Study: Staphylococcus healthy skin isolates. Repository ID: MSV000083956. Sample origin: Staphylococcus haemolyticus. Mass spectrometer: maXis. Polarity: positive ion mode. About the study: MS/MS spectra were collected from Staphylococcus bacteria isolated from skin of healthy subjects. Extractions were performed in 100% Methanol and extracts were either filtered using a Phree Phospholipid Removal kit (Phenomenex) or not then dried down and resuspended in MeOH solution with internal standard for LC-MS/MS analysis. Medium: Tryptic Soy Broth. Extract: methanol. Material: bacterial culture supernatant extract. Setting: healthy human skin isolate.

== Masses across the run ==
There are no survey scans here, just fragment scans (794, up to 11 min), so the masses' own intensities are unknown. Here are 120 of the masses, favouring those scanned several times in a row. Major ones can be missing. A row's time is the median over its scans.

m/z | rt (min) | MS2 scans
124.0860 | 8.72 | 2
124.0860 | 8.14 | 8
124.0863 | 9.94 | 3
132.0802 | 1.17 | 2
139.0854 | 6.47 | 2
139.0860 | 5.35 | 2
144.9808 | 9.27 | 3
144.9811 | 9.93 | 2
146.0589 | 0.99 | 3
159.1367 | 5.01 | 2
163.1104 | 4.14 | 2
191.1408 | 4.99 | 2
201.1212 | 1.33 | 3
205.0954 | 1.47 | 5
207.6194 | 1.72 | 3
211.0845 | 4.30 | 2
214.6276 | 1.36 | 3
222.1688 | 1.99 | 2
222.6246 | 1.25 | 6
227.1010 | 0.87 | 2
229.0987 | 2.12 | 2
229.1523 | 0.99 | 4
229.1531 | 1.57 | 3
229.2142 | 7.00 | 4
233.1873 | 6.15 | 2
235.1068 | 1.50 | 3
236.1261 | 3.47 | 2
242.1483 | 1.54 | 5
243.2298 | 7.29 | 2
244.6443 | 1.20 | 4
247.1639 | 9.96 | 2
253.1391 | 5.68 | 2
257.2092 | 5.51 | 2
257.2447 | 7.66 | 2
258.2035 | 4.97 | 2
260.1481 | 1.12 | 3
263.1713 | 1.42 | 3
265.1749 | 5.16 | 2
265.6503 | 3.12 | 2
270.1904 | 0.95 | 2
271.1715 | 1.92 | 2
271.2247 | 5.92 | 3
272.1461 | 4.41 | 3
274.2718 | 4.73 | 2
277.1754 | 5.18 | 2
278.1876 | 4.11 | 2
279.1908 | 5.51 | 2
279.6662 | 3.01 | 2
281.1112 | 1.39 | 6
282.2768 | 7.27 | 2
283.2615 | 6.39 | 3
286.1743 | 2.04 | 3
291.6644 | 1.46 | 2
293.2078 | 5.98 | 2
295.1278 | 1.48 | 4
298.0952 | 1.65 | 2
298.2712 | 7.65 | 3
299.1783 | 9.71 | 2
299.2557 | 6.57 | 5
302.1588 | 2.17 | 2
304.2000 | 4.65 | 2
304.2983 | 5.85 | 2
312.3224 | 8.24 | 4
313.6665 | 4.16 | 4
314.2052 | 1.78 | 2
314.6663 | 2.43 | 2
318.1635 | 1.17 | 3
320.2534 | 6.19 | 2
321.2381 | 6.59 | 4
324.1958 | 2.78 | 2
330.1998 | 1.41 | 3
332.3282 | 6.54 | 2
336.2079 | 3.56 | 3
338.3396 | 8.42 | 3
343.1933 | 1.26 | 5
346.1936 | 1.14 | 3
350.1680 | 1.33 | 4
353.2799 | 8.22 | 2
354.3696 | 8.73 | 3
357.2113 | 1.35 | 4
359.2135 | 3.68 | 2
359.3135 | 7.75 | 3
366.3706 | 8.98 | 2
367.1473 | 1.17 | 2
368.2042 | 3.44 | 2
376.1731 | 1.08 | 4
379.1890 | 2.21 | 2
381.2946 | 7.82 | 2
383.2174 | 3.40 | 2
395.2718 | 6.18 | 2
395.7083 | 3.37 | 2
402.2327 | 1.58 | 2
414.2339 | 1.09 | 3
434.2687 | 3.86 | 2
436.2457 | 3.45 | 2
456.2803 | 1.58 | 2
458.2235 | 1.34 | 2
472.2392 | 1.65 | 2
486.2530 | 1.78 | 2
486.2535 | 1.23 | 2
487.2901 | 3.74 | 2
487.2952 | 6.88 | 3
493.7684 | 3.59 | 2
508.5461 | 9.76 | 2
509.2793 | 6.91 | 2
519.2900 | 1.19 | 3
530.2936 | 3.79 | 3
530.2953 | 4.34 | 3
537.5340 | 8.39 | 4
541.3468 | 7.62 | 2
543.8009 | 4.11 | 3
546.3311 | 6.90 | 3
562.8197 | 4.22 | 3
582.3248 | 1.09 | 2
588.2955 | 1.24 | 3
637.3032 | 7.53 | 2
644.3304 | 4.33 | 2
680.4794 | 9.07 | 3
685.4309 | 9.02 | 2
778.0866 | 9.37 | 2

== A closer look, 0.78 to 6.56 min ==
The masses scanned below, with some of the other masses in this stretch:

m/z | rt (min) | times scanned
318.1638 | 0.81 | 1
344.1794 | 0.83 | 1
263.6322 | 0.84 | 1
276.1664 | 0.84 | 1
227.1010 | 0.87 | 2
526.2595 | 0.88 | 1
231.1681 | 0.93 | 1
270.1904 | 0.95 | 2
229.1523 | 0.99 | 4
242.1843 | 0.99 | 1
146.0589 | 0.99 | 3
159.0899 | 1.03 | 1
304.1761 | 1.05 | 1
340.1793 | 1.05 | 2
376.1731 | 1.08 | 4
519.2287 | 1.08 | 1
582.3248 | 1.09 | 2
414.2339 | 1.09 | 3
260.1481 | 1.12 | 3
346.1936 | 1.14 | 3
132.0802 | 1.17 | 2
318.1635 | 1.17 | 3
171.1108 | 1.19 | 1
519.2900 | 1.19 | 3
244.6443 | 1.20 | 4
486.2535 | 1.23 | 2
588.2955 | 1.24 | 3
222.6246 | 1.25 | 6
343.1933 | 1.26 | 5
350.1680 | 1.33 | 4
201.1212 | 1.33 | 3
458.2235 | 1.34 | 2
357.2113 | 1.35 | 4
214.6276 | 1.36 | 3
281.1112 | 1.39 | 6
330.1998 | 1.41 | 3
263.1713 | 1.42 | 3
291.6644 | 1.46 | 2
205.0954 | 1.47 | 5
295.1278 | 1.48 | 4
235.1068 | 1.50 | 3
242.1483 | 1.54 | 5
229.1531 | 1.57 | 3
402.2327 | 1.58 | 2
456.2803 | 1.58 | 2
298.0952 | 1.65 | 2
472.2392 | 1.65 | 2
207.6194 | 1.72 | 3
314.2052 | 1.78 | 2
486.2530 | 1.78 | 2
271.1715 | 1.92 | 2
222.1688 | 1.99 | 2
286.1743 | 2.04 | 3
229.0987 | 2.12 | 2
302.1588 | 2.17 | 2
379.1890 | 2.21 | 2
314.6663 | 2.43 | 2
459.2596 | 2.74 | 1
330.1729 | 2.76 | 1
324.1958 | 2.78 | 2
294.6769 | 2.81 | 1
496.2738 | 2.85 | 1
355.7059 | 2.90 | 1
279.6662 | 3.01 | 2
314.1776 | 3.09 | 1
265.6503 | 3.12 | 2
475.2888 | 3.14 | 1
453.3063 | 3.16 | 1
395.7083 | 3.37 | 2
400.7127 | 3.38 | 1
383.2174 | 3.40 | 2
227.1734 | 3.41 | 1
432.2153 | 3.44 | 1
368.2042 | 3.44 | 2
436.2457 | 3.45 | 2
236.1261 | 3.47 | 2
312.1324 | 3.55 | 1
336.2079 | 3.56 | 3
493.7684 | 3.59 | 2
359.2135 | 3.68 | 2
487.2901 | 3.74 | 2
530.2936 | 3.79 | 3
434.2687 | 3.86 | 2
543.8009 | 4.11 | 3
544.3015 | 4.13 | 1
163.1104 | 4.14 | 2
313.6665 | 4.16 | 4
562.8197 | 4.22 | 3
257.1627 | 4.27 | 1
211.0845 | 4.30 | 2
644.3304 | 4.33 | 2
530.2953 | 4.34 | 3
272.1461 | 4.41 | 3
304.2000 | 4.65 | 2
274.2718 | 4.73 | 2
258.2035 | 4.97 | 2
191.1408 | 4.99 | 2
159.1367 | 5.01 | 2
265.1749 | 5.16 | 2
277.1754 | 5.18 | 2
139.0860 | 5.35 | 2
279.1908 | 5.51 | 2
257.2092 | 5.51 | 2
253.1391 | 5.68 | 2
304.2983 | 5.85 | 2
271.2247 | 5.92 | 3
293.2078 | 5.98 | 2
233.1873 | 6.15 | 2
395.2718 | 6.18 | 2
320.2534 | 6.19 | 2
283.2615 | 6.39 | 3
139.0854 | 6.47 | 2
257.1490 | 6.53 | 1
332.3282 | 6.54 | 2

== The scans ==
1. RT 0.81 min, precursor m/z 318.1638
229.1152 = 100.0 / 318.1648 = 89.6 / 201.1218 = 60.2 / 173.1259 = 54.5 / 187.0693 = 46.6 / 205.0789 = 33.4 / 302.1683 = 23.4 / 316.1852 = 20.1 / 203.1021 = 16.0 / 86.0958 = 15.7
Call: Likely formula C13H23N3O6 ([M+H]+, ion C13H24N3O6+).

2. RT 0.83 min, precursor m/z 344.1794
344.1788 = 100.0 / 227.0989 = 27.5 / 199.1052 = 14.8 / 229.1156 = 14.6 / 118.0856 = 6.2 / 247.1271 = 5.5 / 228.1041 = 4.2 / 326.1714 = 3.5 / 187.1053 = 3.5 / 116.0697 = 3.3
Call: Likely formula C15H25N3O6 ([M+H]+, ion C15H26N3O6+). Estimated probability 0.97.
Fragment ions: 116.0697 C5H10NO2+; 118.0856 C5H12NO2+; 187.1053 C8H15N2O3+; 199.1052 C9H15N2O3+; 229.1156 C10H17N2O4+; 247.1271 C10H19N2O5+; 326.1714 C15H24N3O5+; 344.1788 C15H26N3O6+ (precursor)

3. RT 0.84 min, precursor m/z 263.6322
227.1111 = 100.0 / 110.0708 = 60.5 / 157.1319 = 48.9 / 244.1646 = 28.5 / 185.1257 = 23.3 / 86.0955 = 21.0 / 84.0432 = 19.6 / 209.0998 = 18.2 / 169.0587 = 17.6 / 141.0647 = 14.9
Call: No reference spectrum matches. No formula scored well.

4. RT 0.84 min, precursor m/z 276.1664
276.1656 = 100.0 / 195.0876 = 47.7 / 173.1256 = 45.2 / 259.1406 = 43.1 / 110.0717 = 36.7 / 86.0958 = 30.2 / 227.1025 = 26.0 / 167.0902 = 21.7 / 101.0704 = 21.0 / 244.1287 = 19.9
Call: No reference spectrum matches. Ranked ion formulas (unconfirmed): C10H22N5O4+, score 0.86. Top candidate: [M+H]+ of C10H21N5O4. Under C10H22N5O4+: assigned ions: 259.1406 C10H19N4O4+, 195.0876 C8H11N4O2+, 110.0717 C5H8N3+, 101.0704 C4H9N2O+, 86.0958 C5H12N+. Mass differences fit NH3 to 259.1406.

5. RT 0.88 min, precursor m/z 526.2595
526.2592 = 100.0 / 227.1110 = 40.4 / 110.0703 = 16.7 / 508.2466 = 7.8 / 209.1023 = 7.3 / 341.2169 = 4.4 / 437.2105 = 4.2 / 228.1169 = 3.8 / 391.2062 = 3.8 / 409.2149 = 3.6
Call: [M+H]+ of C22H35N7O8; a weak lead is CC(C)CC(NC(=O)CNC(=O)C(N)CCC(=O)O)C(=O)NC(Cc1cnc[nH]1)C(=O)NC(C)C(=O)O or something close to it. Estimated probability 0.52. Class: Polypeptides.
Fragment ions: 110.0703 C5H8N3+; 437.2105 C19H29N6O6+; 508.2466 C22H34N7O7+; 526.2592 C22H36N7O8+ (precursor)
Structure candidates for C22H35N7O8 [M+H]+, most likely first: 24% CC(C)CC(NC(=O)CNC(=O)C(N)CCC(=O)O)C(=O)NC(Cc1cnc[nH]1)C(=O)NC(C)C(=O)O; 3% CCC(C)C(NC(=O)CNC(=O)C(N)CCC(=O)O)C(=O)NC(Cc1cnc[nH]1)C(=O)NC(C)C(=O)O (in silico); 73% not listed

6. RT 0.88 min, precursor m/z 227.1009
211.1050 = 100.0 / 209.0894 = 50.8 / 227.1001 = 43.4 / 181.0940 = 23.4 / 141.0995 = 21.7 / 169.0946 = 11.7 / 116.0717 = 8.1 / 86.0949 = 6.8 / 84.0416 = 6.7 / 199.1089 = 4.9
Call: Ion formula probably C10H15N2O4+.

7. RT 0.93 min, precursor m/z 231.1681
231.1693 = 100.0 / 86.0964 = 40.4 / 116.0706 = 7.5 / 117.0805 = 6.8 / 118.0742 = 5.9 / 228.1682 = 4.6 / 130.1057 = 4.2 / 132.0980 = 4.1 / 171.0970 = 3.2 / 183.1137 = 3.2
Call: Likely formula C11H22N2O3 ([M+H]+, ion C11H23N2O3+). Estimated probability 0.83.
Fragment ions: 86.0964 C5H12N+; 116.0706 C5H10NO2+; 183.1137 C9H15N2O2+; 231.1693 C11H23N2O3+ (precursor)

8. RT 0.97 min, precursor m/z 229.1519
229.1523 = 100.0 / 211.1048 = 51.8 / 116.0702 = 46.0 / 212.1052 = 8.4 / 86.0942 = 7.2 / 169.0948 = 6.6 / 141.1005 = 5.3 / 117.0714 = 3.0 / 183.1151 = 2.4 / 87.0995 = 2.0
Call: Ion formula C11H21N2O3+; adduct and structure open. A better scan would help confirm this.

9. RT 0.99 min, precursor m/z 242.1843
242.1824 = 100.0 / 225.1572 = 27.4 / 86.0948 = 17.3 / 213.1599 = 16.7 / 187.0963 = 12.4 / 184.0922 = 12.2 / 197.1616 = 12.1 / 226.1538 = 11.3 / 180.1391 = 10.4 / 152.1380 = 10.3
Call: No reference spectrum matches. Ranked ion formulas (unconfirmed): C12H24N3O2+, score 0.52. Top candidate: [M+H]+ of C12H23N3O2. Under C12H24N3O2+: fragments: 226.1538 C11H20N3O2+, 225.1572 C12H21N2O2+, 213.1599 C11H21N2O2+, 180.1391 C11H18NO+, 86.0948 C5H12N+. Mass differences fit NH3 to 225.1572, CH3NO to 197.1616.

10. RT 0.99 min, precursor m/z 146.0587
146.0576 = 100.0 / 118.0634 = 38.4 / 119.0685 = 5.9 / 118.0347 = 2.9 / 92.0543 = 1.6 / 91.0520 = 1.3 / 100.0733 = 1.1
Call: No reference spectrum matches. Ranked ion formulas (unconfirmed): C9H8NO+, score 0.69. Mass differences fit CO to 118.0634.

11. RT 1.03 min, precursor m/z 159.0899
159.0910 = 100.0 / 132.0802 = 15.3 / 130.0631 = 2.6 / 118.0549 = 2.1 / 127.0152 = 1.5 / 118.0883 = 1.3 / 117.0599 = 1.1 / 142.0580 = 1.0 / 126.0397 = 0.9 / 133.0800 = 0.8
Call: Likely formula C10H10N2 ([M+H]+, ion C10H11N2+). A better scan would help confirm this. Estimated probability 0.71.
Fragment ions: 130.0631 C9H8N+; 132.0802 C9H10N+; 159.0910 C10H11N2+ (precursor)
Structure candidates for C10H10N2 [M+H]+, most likely first: 14% 1,5-Naphthalenediamine, Nc1cccc2c(N)cccc12; 86% not listed

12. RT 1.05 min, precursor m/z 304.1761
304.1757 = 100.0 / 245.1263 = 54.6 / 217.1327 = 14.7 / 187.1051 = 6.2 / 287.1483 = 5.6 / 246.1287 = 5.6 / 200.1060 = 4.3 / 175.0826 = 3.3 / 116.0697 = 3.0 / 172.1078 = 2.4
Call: [M+H]+ of C15H21N5O2; probably N=C(N)NCCCC1NC(=O)C(Cc2ccccc2)NC1=O or a near isomer. Estimated probability 0.72. Class: Carboxylic acids and derivatives.
Fragment ions: 116.0697 C5H10NO2+; 172.1078 C7H14N3O2+; 200.1060 C13H14NO+; 217.1327 C13H17N2O+; 245.1263 C14H17N2O2+; 287.1483 C15H19N4O2+; 304.1757 C15H22N5O2+ (precursor)

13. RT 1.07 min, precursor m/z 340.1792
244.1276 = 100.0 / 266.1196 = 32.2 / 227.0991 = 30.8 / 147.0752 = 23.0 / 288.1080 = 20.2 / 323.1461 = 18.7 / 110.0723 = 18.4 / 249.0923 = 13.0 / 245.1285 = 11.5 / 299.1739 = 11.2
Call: Ion formula probably C18H22N5O2+. A better scan would help confirm this. Much of the strong signal is not assigned to this ion.

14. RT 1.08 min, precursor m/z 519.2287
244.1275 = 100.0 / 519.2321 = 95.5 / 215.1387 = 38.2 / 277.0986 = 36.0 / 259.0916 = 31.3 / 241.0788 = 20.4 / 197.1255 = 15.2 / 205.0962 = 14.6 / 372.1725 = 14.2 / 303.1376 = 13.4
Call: Likely formula C21H34N4O11 ([M+H]+, ion C21H35N4O11+). Estimated probability 0.82. Class: Polypeptides. A better scan would help confirm this.
Fragment ions: 197.1255 C5H17N4O4+; 205.0962 C11H13N2O2+; 215.1387 C10H19N2O3+; 244.1275 C10H18N3O4+; 259.0916 C10H15N2O6+; 303.1376 C9H23N2O9+; 519.2321 C21H35N4O11+ (precursor)
Structure candidates for C21H34N4O11 [M+H]+, most likely first: 12% CC(C)CC(NC(=O)C(N)CCC(=O)O)C(=O)NC(CCC(=O)O)C(=O)NC(CCC(=O)O)C(=O)O (in silico); 88% not listed

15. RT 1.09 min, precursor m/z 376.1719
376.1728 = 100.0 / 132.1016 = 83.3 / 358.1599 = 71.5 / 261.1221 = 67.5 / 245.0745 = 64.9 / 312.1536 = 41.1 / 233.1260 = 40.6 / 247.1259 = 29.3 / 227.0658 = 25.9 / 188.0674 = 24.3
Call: Ion formula probably C15H26N3O8+. A better scan would help confirm this. Estimated probability 0.60.
Fragment ions: 132.1016 C6H14NO2+; 188.0674 C6H10N3O4+; 227.0658 C9H11N2O5+; 245.0745 C9H13N2O6+; 247.1259 C10H19N2O5+; 261.1221 C14H17N2O3+; 312.1536 C14H22N3O5+; 358.1599 C15H24N3O7+; 376.1728 C15H26N3O8+ (precursor)

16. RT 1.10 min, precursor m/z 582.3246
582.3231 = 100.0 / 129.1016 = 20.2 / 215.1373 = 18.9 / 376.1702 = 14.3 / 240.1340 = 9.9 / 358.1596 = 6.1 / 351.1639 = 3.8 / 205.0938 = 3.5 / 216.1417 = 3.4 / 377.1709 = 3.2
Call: Likely formula C26H43N7O8 ([M+H]+, ion C26H44N7O8+). Estimated probability 0.83.
Fragment ions: 129.1016 C6H13N2O+; 205.0938 C6H13N4O4+; 240.1340 C11H18N3O3+; 358.1596 C15H24N3O7+; 582.3231 C26H44N7O8+ (precursor)
Structure candidates for C26H43N7O8 [M+H]+, most likely first: 15% CC(C)C(NC(=O)C1CCCN1C(=O)C(CCCCN)NC(=O)C(CCC(N)=O)NC(=O)C1CCC(=O)N1)C(=O)O (in silico); 85% not listed

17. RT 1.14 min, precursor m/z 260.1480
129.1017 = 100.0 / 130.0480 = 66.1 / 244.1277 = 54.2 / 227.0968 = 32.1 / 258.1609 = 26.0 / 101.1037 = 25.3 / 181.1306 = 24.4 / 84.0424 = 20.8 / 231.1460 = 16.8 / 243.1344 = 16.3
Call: Ion formula probably C12H22NO5+. A better scan would help confirm this. Much of the strong signal is not assigned to this ion.

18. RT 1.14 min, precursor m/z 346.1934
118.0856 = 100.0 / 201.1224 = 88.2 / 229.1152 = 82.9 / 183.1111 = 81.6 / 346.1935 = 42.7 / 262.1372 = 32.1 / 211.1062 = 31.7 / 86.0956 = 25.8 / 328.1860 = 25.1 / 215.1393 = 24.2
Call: [M+H]+ of C15H27N3O6; a weak lead is Glu-Val-Val, CC(C)C(NC(=O)C(NC(=O)C(N)CCC(=O)O)C(C)C)C(=O)O or something close to it. Estimated probability 0.50.
Fragment ions: 86.0956 C5H12N+; 118.0856 C5H12NO2+; 183.1111 C9H15N2O2+; 201.1224 C9H17N2O3+; 211.1062 C10H15N2O3+; 215.1393 C10H19N2O3+; 229.1152 C10H17N2O4+; 262.1372 C10H20N3O5+; 328.1860 C15H26N3O5+; 346.1935 C15H28N3O6+ (precursor)
Structure candidates for C15H27N3O6 [M+H]+, most likely first: 36% Glu-Val-Val, CC(C)C(NC(=O)C(NC(=O)C(N)CCC(=O)O)C(C)C)C(=O)O; 64% not listed

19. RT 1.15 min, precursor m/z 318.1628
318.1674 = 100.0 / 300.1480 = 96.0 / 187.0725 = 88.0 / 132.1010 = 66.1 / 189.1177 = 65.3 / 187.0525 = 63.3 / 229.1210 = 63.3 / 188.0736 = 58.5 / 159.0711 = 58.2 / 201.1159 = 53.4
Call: Ion formula probably C13H24N3O6+. A better scan would help confirm this.

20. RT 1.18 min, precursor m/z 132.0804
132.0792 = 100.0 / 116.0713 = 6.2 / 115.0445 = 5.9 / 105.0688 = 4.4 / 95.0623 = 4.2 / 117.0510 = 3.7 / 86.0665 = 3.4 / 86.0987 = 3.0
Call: Ion formula probably C9H10N+.

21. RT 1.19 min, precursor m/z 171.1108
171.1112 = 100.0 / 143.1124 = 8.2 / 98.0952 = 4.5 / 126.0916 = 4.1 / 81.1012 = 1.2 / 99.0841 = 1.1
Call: Ion formula C8H15N2O2+; adduct and structure open. A better scan would help confirm this.

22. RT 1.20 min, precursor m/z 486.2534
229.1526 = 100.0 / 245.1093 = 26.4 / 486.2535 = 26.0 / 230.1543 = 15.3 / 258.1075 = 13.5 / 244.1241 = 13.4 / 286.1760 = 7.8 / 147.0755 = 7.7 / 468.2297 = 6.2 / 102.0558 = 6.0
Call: Likely formula C21H35N5O8 ([M+H]+, ion C21H36N5O8+). A better scan would help confirm this. Estimated probability 0.78.
Fragment ions: 102.0558 C4H8NO2+; 147.0755 C5H11N2O3+; 229.1526 C11H21N2O3+; 244.1241 C5H18N5O6+; 258.1075 C10H16N3O5+; 286.1760 C13H24N3O4+; 486.2535 C21H36N5O8+ (precursor)
Structure candidates for C21H35N5O8 [M+H]+, most likely first: 7% CC(C)CC(N)C(=O)NC(CCC(N)=O)C(=O)N1CCCC1C(=O)NC(CCC(=O)O)C(=O)O (in silico); 5% CCC(C)C(N)C(=O)NC(CCC(N)=O)C(=O)N1CCCC1C(=O)NC(CCC(=O)O)C(=O)O (in silico); 88% not listed

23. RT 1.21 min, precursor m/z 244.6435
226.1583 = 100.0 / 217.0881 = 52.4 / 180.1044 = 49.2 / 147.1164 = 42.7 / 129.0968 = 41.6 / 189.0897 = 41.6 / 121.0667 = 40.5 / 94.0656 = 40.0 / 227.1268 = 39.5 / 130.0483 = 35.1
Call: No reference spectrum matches. No formula scored well.

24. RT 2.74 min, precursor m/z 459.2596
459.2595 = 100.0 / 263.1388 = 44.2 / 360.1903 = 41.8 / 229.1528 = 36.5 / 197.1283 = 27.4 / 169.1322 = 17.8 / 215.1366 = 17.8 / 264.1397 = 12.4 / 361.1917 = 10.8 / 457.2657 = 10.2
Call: Likely formula C24H34N4O5 ([M+H]+, ion C24H35N4O5+). Estimated probability 0.76.
Fragment ions: 169.1322 C9H17N2O+; 197.1283 C10H17N2O2+; 215.1366 C10H19N2O3+; 229.1528 C11H21N2O3+; 263.1388 C14H19N2O3+; 360.1903 C19H26N3O4+; 459.2595 C24H35N4O5+ (precursor)

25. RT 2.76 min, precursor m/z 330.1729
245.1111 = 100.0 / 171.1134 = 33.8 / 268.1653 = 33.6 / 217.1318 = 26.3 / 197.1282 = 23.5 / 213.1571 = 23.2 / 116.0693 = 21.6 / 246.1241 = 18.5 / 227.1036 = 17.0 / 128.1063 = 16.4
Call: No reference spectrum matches. No formula scored well. Small ions: 116.0693 C5H10NO2+.

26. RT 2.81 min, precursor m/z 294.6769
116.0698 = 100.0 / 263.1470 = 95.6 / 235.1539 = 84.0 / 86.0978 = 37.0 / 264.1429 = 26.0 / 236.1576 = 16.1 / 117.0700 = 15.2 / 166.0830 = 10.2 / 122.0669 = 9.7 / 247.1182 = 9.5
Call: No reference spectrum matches. No formula scored well. Small ions: 86.0978 C5H12N+. Often a marker: 86.0978 (leucine or isoleucine immonium); isomers are possible.

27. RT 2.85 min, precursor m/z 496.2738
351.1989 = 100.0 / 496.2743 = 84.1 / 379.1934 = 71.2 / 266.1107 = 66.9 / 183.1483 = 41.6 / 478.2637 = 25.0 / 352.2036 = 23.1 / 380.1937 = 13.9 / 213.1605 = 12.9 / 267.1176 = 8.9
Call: Ion formula probably C23H38N5O7+. Another ion of the same compound would help confirm this. Estimated probability 0.52.
Fragment ions: 183.1483 C10H19N2O+; 213.1605 C11H21N2O2+; 379.1934 C18H27N4O5+; 478.2637 C23H36N5O6+; 496.2743 C23H38N5O7+ (precursor)

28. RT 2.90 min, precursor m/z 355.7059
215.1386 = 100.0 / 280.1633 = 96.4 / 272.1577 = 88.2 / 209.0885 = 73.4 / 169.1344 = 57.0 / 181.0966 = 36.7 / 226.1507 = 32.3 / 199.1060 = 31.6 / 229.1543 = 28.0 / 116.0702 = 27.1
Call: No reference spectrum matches. No formula scored well. Small ions: 116.0702 C5H10NO2+.

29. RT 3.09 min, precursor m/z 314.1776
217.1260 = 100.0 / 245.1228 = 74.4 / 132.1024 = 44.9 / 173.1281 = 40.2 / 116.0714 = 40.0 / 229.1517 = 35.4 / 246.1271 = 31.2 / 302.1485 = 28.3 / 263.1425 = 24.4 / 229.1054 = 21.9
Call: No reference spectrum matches. Ranked ion formulas (unconfirmed): C16H28NO3S+, score 0.36. Small ions: 116.0714 C5H10NO2+.

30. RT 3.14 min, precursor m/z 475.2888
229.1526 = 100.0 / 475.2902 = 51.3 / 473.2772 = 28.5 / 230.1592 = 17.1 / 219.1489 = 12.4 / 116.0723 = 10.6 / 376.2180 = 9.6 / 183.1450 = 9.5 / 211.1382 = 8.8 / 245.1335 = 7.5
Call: Ion formula probably C23H40N4NaO5+. Another ion of the same compound would help confirm this. Estimated probability 0.77.
Fragment ions: 116.0723 C5H10NO2+; 183.1450 C8H20N2NaO+; 211.1382 C6H19N4O4+; 376.2180 C18H31N3NaO4+; 475.2902 C23H40N4NaO5+ (precursor)

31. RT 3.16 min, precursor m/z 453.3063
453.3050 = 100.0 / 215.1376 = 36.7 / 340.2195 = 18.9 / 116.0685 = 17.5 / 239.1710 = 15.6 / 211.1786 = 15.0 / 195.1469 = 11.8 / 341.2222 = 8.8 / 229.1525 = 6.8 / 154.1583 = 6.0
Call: Ion formula probably C23H41N4O5+. Estimated probability 0.81.
Fragment ions: 154.1583 C10H20N+; 211.1786 C12H23N2O+; 215.1376 C10H19N2O3+; 229.1525 C11H21N2O3+; 239.1710 C8H23N4O4+; 340.2195 C17H30N3O4+; 453.3050 C23H41N4O5+ (precursor)

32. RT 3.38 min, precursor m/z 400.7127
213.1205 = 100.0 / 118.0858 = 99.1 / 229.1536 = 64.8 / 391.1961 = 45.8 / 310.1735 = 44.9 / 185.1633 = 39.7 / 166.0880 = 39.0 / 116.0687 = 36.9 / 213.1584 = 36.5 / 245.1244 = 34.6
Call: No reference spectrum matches. No formula scored well. Small ions: 118.0858 C5H12NO2+, 116.0687 C5H10NO2+.

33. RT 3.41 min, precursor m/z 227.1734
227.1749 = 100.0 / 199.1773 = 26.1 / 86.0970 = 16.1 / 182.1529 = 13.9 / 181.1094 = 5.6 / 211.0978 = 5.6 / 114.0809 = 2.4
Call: Likely formula C12H22N2O2 ([M+H]+, ion C12H23N2O2+). Estimated probability 0.94. Class: Carboxylic acids and derivatives.
Fragment ions: 86.0970 C5H12N+; 182.1529 C11H20NO+; 227.1749 C12H23N2O2+ (precursor)
Structure candidates for C12H22N2O2 [M+H]+, most likely first: 30% Cyclo(L-leucyl-leucyl), CC(C)CC1NC(=O)C(CC(C)C)NC1=O; 7% Cyclo-(Leu-Ile), CCC(C)C1N=C(O)C(CC(C)C)N=C1O; 6% cyclo(L-isoleucyl-isoleucyl), CCC(C)C1NC(=O)C(C(C)CC)NC1=O; 5% 3,3,6,6-tetraethylpiperazine-2,5-dione, CCC1(CC)NC(=O)C(CC)(CC)NC1=O; 52% not listed

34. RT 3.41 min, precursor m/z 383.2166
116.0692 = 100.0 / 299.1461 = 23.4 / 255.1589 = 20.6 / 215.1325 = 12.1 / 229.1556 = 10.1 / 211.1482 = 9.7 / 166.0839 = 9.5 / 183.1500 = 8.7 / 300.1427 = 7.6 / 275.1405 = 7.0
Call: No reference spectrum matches. Ranked ion formulas (unconfirmed): C19H31N2O6+, score 0.18. Small ions: 116.0692 C5H10NO2+.

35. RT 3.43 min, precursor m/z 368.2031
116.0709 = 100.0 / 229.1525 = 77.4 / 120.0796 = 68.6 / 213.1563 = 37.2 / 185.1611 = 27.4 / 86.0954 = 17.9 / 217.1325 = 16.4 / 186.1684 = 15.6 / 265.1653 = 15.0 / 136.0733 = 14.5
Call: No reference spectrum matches. No formula scored well. Small ions: 116.0709 C5H10NO2+, 86.0954 C5H12N+. Often a marker: 86.0954 (leucine or isoleucine immonium); isomers are possible.

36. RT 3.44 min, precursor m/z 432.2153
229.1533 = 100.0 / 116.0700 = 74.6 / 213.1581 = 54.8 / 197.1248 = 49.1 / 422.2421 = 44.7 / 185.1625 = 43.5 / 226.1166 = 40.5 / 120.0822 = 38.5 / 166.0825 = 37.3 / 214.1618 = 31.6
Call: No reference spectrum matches. No formula scored well. Small ions: 116.0700 C5H10NO2+.

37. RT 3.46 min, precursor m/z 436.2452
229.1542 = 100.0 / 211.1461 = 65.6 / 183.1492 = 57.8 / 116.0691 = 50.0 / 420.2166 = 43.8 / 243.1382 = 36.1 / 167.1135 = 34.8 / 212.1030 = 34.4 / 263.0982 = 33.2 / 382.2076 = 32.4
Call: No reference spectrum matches. No formula scored well. Small ions: 116.0691 C5H10NO2+.

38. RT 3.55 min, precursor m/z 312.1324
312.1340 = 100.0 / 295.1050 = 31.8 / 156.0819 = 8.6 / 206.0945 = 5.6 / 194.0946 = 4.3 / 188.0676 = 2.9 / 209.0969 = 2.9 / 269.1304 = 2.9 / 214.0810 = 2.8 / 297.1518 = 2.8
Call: Ion formula probably C17H18N3O3+. A better scan would help confirm this. Estimated probability 0.71.
Fragment ions: 156.0819 C11H10N+; 194.0946 C14H12N+; 209.0969 C15H13O+; 269.1304 C16H17N2O2+; 295.1050 C17H15N2O3+; 312.1340 C17H18N3O3+ (precursor)

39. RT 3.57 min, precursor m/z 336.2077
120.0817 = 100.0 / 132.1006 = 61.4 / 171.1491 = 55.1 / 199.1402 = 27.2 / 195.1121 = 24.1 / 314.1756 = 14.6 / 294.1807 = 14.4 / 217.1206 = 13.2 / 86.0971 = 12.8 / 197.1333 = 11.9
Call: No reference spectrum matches. No formula scored well. Small ions: 86.0971 C5H12N+.

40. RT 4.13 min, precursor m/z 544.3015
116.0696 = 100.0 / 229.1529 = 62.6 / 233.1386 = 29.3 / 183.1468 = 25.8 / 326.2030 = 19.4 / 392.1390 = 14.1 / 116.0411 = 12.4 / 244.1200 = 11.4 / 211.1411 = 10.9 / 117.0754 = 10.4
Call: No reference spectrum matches. No formula scored well. Small ions: 116.0696 C5H10NO2+.

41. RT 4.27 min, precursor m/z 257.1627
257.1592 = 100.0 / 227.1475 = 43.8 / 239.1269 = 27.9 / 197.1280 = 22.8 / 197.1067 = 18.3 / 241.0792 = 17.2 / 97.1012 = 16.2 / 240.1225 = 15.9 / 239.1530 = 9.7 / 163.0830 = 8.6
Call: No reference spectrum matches. No formula scored well. Mass differences fit H2O to 239.1530. Small ions: 97.1012 C7H13+.

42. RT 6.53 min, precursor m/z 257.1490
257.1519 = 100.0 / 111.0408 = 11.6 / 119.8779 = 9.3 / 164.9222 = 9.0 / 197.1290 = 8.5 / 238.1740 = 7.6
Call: Ion formula probably C15H22NaO2+.

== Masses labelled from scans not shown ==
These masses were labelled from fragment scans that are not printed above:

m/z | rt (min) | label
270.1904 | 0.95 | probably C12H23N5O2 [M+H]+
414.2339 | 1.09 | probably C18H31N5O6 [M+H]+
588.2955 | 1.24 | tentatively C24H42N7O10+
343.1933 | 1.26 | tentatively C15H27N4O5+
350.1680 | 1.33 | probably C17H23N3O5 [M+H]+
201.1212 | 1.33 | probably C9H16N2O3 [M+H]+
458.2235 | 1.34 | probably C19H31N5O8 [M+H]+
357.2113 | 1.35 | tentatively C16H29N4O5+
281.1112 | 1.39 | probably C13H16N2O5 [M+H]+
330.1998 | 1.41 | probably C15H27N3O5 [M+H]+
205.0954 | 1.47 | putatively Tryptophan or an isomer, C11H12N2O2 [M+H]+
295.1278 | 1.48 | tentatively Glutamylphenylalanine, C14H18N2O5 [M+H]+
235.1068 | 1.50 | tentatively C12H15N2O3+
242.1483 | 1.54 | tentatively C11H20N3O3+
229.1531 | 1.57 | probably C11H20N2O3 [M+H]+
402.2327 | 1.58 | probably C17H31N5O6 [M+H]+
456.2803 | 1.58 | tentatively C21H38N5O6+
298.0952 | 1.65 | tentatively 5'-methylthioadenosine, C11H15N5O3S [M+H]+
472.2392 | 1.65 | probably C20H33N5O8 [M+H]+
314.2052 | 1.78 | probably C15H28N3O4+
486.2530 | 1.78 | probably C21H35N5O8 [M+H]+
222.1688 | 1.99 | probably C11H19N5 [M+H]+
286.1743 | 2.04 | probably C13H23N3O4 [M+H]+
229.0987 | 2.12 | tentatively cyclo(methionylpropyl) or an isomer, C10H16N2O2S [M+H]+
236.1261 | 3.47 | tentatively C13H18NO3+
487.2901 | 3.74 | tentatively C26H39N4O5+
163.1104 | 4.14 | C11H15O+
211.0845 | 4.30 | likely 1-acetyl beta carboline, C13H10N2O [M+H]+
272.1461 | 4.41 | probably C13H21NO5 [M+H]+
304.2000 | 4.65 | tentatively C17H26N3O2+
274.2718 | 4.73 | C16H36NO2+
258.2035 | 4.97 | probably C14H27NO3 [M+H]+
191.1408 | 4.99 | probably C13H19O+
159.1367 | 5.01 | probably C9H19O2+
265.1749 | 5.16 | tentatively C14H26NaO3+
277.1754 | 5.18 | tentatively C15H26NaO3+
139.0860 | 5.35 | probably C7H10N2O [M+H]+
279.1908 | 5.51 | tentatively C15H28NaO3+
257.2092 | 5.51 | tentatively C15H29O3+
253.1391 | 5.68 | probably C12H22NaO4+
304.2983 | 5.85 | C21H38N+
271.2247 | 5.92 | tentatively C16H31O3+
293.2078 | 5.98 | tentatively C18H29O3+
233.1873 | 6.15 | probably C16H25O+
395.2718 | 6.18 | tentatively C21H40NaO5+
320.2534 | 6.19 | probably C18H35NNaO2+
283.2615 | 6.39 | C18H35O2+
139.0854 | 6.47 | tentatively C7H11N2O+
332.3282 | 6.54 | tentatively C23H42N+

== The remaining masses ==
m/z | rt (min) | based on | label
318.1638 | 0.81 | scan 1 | probably C13H23N3O6 [M+H]+
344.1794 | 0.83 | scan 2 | probably C15H25N3O6 [M+H]+
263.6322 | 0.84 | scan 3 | no label
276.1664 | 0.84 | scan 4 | no label
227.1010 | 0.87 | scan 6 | tentatively C10H15N2O4+
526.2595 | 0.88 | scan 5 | tentatively CC(C)CC(NC(=O)CNC(=O)C(N)CCC(=O)O)C(=O)NC(Cc1cnc[nH]1)C(=O)NC(C)C(=O)O or an isomer, C22H35N7O8 [M+H]+
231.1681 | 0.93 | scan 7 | probably C11H22N2O3 [M+H]+
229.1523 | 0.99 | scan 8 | probably C11H21N2O3+
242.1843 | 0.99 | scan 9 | no label
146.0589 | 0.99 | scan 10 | no label
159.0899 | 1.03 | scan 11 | probably C10H10N2 [M+H]+
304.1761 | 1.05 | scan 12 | likely N=C(N)NCCCC1NC(=O)C(Cc2ccccc2)NC1=O or an isomer, C15H21N5O2 [M+H]+
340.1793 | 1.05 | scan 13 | tentatively C18H22N5O2+ (the spectrum may be mixed)
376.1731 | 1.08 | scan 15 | tentatively C15H26N3O8+
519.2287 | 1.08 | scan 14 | probably C21H34N4O11 [M+H]+
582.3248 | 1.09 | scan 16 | probably C26H43N7O8 [M+H]+
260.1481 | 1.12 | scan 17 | tentatively C12H22NO5+ (the spectrum may be mixed)
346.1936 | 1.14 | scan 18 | tentatively Glu-Val-Val or an isomer, C15H27N3O6 [M+H]+
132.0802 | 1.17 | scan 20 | tentatively C9H10N+
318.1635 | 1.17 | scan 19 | tentatively C13H24N3O6+
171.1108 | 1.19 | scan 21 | probably C8H15N2O2+
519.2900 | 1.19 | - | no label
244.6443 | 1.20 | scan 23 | no label
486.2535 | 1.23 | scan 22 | probably C21H35N5O8 [M+H]+
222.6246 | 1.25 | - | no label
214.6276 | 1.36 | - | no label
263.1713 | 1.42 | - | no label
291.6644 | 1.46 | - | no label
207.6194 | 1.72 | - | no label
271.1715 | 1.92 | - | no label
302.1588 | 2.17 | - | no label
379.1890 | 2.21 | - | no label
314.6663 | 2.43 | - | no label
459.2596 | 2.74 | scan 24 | probably C24H34N4O5 [M+H]+
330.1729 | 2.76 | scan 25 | no label
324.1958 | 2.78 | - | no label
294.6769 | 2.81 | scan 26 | no label
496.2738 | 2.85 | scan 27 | tentatively C23H38N5O7+
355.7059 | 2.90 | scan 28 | no label
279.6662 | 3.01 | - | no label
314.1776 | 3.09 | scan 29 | no label
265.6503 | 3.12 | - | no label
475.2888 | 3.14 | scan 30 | tentatively C23H40N4NaO5+
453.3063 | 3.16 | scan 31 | tentatively C23H41N4O5+
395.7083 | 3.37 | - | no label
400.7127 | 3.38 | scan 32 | no label
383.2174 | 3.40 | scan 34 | no label
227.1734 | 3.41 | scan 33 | probably C12H22N2O2 [M+H]+
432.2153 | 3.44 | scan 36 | no label
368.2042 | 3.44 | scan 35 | no label
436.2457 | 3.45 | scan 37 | no label
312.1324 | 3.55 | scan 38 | tentatively C17H18N3O3+
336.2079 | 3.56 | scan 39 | no label
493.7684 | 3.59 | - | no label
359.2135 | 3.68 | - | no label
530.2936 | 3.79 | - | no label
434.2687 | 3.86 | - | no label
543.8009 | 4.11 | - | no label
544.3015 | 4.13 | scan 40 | no label
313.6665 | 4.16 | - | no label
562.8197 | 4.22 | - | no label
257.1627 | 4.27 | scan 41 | no label
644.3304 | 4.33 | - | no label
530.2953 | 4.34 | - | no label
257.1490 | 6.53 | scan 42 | tentatively C15H22NaO2+